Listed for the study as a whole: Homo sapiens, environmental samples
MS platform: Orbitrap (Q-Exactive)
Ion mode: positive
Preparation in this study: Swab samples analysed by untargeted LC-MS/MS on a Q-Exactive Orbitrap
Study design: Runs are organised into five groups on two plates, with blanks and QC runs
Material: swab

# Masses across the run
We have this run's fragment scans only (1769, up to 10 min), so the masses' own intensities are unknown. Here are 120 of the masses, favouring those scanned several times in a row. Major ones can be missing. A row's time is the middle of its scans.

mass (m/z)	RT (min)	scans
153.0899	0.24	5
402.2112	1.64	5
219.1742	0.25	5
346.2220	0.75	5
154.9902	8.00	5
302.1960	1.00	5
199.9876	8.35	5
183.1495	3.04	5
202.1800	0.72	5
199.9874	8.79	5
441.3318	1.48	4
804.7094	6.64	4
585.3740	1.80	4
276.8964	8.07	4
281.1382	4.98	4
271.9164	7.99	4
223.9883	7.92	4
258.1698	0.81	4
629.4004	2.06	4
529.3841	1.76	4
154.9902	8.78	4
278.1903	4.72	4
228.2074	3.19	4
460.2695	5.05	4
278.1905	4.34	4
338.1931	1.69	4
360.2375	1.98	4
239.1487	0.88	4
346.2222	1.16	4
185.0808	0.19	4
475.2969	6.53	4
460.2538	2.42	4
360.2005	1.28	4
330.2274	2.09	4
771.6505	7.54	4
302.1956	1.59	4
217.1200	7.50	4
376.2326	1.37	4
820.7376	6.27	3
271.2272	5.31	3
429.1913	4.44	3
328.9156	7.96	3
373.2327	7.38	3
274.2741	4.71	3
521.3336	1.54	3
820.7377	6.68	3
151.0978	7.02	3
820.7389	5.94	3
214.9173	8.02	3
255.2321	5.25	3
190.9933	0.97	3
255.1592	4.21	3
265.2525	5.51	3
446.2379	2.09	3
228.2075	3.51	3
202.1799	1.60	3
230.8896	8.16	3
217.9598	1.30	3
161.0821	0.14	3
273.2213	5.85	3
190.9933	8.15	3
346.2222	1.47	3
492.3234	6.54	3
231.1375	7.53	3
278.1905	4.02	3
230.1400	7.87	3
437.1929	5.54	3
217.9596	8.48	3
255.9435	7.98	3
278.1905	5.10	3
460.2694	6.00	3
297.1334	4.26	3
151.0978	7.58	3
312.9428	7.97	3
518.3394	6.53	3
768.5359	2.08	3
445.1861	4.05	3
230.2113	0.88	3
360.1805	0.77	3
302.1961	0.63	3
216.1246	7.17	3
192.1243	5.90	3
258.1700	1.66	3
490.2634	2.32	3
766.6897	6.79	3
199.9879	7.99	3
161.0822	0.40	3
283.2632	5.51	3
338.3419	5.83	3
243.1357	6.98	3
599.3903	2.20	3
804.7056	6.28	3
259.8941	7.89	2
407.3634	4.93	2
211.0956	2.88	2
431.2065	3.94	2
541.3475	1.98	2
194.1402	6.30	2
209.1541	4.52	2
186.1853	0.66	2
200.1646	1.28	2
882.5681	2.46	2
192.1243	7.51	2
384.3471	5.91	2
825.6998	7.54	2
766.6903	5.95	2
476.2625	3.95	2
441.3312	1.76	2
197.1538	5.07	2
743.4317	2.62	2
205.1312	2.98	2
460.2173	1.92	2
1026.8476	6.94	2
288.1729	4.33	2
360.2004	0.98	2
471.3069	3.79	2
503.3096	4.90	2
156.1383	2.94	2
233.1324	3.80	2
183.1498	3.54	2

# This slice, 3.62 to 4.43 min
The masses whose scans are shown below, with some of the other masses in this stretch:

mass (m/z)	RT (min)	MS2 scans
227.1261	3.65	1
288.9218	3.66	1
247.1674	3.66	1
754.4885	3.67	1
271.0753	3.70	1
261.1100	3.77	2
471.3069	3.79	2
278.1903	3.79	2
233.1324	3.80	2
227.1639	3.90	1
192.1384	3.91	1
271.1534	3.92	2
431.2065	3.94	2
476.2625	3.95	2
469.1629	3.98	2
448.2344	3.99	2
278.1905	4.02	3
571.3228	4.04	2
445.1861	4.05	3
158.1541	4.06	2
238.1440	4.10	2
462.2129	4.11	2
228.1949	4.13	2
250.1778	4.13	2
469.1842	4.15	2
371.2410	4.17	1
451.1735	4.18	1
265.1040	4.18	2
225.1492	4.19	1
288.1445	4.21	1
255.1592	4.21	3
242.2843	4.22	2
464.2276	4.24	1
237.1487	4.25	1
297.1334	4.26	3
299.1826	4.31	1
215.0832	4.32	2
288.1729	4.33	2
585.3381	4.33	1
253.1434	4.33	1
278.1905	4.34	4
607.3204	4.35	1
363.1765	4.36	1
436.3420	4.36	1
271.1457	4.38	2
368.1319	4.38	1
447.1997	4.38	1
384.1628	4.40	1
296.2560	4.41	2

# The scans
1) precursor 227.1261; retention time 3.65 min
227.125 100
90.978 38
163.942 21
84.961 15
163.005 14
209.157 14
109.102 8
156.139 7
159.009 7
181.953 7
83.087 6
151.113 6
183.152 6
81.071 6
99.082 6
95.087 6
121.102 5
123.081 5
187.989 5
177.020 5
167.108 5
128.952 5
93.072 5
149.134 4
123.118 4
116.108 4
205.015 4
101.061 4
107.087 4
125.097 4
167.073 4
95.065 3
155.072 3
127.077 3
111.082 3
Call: Ion formula probably C10H20NaO4+. This scan alone may not settle the call.

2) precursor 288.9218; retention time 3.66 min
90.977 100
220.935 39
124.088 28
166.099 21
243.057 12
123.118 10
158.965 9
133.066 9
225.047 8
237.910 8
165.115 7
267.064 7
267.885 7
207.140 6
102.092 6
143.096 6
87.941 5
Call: Reads as inorganic or metal-containing ion.

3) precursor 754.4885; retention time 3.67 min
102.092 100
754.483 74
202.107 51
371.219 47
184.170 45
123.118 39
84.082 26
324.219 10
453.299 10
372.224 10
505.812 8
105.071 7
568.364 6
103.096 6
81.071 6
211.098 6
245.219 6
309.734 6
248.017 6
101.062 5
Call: Low-mass fragments fit 102.092 C5H12NO+. Ranked ion formulas (unconfirmed): C37H73NO12P+ 0.10.

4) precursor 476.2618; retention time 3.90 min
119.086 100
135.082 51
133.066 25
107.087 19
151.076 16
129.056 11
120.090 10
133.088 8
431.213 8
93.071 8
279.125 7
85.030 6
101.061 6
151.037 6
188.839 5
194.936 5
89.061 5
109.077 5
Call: Ion formula probably C24H39NNaO7+. This ion alone may not settle the call.
Peak assignments:
- 85.030: C4H5O2+
- 101.061: C5H9O2+
- 119.086: C9H11+
- 129.056: C6H9O3+
- 151.037: C6H8NaO3+
- 151.076: C9H11O2+

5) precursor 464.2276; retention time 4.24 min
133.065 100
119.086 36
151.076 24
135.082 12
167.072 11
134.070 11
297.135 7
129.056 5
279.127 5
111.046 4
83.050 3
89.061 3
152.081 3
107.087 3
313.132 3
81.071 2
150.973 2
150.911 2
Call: Likely formula C24H30O8 ([M+NH4]+, ion C24H34NO8+).
Peak assignments:
- 119.086: C9H11+
- 129.056: C6H9O3+
- 133.065: C9H9O+
- 151.076: C9H11O2+
- 297.135: C15H21O6+ (loss of C9H13NO2)

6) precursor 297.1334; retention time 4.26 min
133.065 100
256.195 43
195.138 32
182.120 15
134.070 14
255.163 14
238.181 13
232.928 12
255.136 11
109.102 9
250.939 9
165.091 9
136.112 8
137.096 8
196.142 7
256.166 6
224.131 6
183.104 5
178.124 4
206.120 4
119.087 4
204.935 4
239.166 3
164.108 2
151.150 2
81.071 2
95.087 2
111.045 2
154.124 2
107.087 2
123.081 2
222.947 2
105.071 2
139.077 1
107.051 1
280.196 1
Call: Ion formula probably C15H21O6+.
Peak assignments:
- 109.102: C8H13+ (loss of C7H8O6)
- 133.065: C9H9O+ (loss of C6H12O5)
- 137.096: C9H13O+ (loss of C6H8O5)
- 165.091: C10H13O2+ (loss of C5H8O4)
- 195.138: C12H19O2+ (loss of C3H2O4)

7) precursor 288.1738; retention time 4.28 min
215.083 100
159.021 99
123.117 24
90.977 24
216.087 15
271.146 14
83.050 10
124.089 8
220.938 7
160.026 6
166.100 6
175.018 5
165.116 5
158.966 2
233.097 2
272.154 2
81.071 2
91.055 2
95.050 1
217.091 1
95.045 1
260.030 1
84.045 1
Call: Low-mass fragments fit 83.050 C5H7O+. Ranked ion formulas (unconfirmed): C14H27NO3P+ 0.25.

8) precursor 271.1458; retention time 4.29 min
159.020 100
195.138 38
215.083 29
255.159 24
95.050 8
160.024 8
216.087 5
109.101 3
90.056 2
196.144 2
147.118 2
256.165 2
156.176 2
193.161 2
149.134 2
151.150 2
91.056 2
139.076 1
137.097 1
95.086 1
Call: Likely formula C14H23O3P ([M+H]+, ion C14H24O3P+). Likely class: Benzene and substituted derivatives.
Structure candidates for C14H23O3P [M+H]+, most likely first:
- bis(2-methylpropyl) phenyl phosphite, CC(C)COP(OCC(C)C)Oc1ccccc1: 5%
- dibutyl phenyl phosphite, CCCCOP(OCCCC)Oc1ccccc1: 5%
- not listed: 90%
Peak assignments:
- 159.020: C6H8O3P+ (loss of C8H16)
- 215.083: C10H16O3P+ (loss of C4H8)

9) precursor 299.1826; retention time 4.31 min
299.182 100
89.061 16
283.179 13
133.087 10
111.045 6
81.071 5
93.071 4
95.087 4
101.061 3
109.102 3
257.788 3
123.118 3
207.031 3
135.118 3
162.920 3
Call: The ion is C14H28NaO5+. This ion alone may not settle the call.

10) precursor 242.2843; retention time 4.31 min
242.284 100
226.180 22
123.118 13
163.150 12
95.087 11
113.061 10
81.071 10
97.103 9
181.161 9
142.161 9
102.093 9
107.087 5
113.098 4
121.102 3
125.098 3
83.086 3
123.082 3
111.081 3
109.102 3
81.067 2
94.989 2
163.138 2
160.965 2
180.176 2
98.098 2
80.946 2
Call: The ion is C16H36N+. This scan alone may not settle the call.

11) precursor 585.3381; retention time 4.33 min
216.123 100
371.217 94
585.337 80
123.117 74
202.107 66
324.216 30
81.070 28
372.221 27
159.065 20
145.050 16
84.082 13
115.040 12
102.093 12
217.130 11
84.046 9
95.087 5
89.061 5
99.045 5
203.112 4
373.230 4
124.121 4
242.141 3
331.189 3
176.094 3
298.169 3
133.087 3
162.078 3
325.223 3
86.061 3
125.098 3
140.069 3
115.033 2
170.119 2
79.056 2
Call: Ion formula probably C29H49N2O10+.
Peak assignments:
- 81.070: C6H9+
- 84.082: C5H10N+
- 89.061: C4H9O2+
- 95.087: C7H11+
- 99.045: C5H7O2+
- 102.093: C5H12NO+
- 145.050: C6H9O4+
- 159.065: C7H11O4+
- 202.107: C9H16NO4+
- 216.123: C10H18NO4+
- 324.216: C18H30NO4+
- 371.217: C18H31N2O6+
- 585.337: C29H49N2O10+ (precursor)

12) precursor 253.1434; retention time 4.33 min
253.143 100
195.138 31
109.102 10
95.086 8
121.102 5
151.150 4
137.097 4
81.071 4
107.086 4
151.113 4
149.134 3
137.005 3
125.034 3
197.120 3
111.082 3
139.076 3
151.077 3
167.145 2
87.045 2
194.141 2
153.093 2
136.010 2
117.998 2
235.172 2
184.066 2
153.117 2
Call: Likely formula C14H20O4 ([M+H]+, ion C14H21O4+). This scan alone may not settle the call.
Structure candidates for C14H20O4 [M+H]+, most likely first:
- ethyl 7-(3,5-dioxocyclopenten-1-yl)heptanoate, CCOC(=O)CCCCCCC1=CC(=O)CC1=O: 7%
- CCOC(=O)CCCCCCC1C(=O)C=CC1=O (in silico): 6%
- not listed: 87%
Peak assignments:
- 81.071: C6H9+ (loss of C8H12O4)
- 87.045: C4H7O2+ (loss of C10H14O2)
- 95.086: C7H11+ (loss of C7H10O4)
- 107.086: C8H11+ (loss of C6H10O4)
- 109.102: C8H13+ (loss of C6H8O4)
- 111.082: C7H11O+ (loss of C7H10O3)
- 121.102: C9H13+ (loss of C5H8O4)
- 137.097: C9H13O+ (loss of C5H8O3)
- 139.076: C8H11O2+ (loss of C6H10O2)
- 151.077: C9H11O2+ (loss of C5H10O2)
- 167.145: C11H19O+ (loss of C3H2O3)
- 195.138: C12H19O2+ (loss of C2H2O2)
- 253.143: C14H21O4+ (precursor)

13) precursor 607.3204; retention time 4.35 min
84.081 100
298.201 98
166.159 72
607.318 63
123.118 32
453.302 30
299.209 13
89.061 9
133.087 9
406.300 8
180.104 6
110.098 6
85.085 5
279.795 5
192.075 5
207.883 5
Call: Low-mass fragments fit 166.159 C11H20N+, 89.061 C4H9O2+, 84.081 C5H10N+. Commonly read as 84.081 (lysine or pipecolate immonium), though other structures fit.

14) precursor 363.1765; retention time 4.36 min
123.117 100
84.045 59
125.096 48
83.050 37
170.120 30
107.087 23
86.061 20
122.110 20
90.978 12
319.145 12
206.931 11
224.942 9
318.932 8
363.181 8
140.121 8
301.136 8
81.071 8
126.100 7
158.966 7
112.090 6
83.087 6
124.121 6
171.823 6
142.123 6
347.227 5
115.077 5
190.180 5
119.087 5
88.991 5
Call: Low-mass fragments fit 84.045 C4H6NO+, 83.087 C6H11+, 83.050 C5H7O+, 81.071 C6H9+. Commonly read as 84.045 (glutamate or glutamine fragment), though other structures fit. Ranked ion formulas (unconfirmed): C15H27N2O8+ 0.19.

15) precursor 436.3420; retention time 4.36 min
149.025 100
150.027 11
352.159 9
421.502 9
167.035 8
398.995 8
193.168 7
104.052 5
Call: The ion is C26H46NO4+. This scan alone may not settle the call.

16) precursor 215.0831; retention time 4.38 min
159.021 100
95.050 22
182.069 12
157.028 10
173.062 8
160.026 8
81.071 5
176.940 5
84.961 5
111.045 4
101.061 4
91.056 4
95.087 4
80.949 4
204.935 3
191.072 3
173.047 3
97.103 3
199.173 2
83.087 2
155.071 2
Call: Mass differences fit C4H8 to 159.021. Low-mass fragments fit 95.050 C6H7O+.

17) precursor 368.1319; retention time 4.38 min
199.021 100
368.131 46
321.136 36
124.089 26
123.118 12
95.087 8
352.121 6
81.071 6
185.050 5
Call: Best formula C21H21NO3S as [M+H]+; not identified further.
Peak assignments:
- 81.071: C6H9+
- 95.087: C7H11+
- 199.021: C12H7OS+ (loss of C9H15NO2)
- 321.136: C20H19NO3+•
- 368.131: C21H22NO3S+ (precursor)

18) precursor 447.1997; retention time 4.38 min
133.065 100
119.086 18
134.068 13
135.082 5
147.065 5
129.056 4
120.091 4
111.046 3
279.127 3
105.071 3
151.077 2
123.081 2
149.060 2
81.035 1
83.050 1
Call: Likely formula C24H30O8 ([M+H]+, ion C24H31O8+). Likely class: Benzene and substituted derivatives.
Peak assignments:
- 119.086: C9H11+
- 133.065: C9H9O+
- 147.065: C6H11O4+

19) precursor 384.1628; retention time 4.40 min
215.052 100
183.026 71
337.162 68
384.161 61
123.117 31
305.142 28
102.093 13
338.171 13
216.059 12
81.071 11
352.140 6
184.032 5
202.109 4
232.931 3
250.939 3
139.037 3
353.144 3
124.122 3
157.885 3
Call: Ranked ion formulas (unconfirmed): C22H26NO3S+ 0.67. Top candidate: [M+H]+ of C22H25NO3S. Assuming C22H26NO3S+: assigned ions: 215.052 C13H11OS+, 183.026 C12H7S+, 102.093 C5H12NO+, 81.071 C6H9+.

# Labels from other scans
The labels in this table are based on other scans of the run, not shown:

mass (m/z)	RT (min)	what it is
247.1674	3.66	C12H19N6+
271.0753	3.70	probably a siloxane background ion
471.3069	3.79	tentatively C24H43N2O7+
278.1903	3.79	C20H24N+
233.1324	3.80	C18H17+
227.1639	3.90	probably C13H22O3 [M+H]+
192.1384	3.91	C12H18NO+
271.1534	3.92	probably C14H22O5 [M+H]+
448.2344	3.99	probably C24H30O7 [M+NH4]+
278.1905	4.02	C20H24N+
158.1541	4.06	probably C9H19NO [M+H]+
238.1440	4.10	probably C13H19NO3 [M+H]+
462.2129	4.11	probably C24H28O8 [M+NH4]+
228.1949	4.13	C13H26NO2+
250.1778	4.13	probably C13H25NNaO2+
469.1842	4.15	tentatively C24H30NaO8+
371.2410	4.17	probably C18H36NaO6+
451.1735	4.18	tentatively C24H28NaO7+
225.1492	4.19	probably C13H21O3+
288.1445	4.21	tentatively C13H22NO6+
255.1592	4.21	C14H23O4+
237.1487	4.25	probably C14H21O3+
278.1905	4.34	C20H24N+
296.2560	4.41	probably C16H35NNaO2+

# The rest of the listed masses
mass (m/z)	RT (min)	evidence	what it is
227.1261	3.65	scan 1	tentatively C10H20NaO4+
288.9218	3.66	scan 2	probably an inorganic or metal-containing ion
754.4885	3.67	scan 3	unlabelled
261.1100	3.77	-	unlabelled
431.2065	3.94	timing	probably [M+H]+ of the molecule that gives 448.2344 (C24H30O7)
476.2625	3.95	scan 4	tentatively C24H39NNaO7+
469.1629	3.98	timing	probably [M+K]+ of the molecule that gives 448.2344 (C24H30O7)
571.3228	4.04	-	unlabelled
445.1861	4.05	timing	probably [M+H]+ of the molecule that gives 462.2129 (C24H28O8)
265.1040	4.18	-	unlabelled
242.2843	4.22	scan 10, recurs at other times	probably C16H36N+ (perhaps background, or a peak's tail)
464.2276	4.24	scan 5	probably C24H30O8 [M+NH4]+
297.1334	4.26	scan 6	tentatively C15H21O6+
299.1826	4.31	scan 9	probably C14H28NaO5+
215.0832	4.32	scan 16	unlabelled
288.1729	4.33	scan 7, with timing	probably [M+NH4]+ of the molecule that gives 271.1457 (C14H23O3P)
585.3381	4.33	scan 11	tentatively C29H49N2O10+
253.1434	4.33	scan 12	probably C14H20O4 [M+H]+
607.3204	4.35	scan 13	unlabelled
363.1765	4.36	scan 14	unlabelled
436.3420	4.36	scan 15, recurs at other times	probably C26H46NO4+ (perhaps background, or a peak's tail)
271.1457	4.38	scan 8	probably C14H23O3P [M+H]+
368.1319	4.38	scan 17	probably C21H21NO3S [M+H]+
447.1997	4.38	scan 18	probably C24H30O8 [M+H]+
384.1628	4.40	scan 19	unlabelled

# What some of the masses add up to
- At 3.99 min, 3 masses probably come from one molecule, C24H30O7: 448.2344 [M+NH4]+, 431.2065 [M+H]+ and 469.1629 [M+K]+.
- At 4.11 min, 2 masses probably come from one molecule, C24H28O8: 462.2129 [M+NH4]+ and 445.1861 [M+H]+.
- At 4.38 min, 2 masses probably come from one molecule, C14H23O3P: 271.1457 [M+H]+ and 288.1729 [M+NH4]+.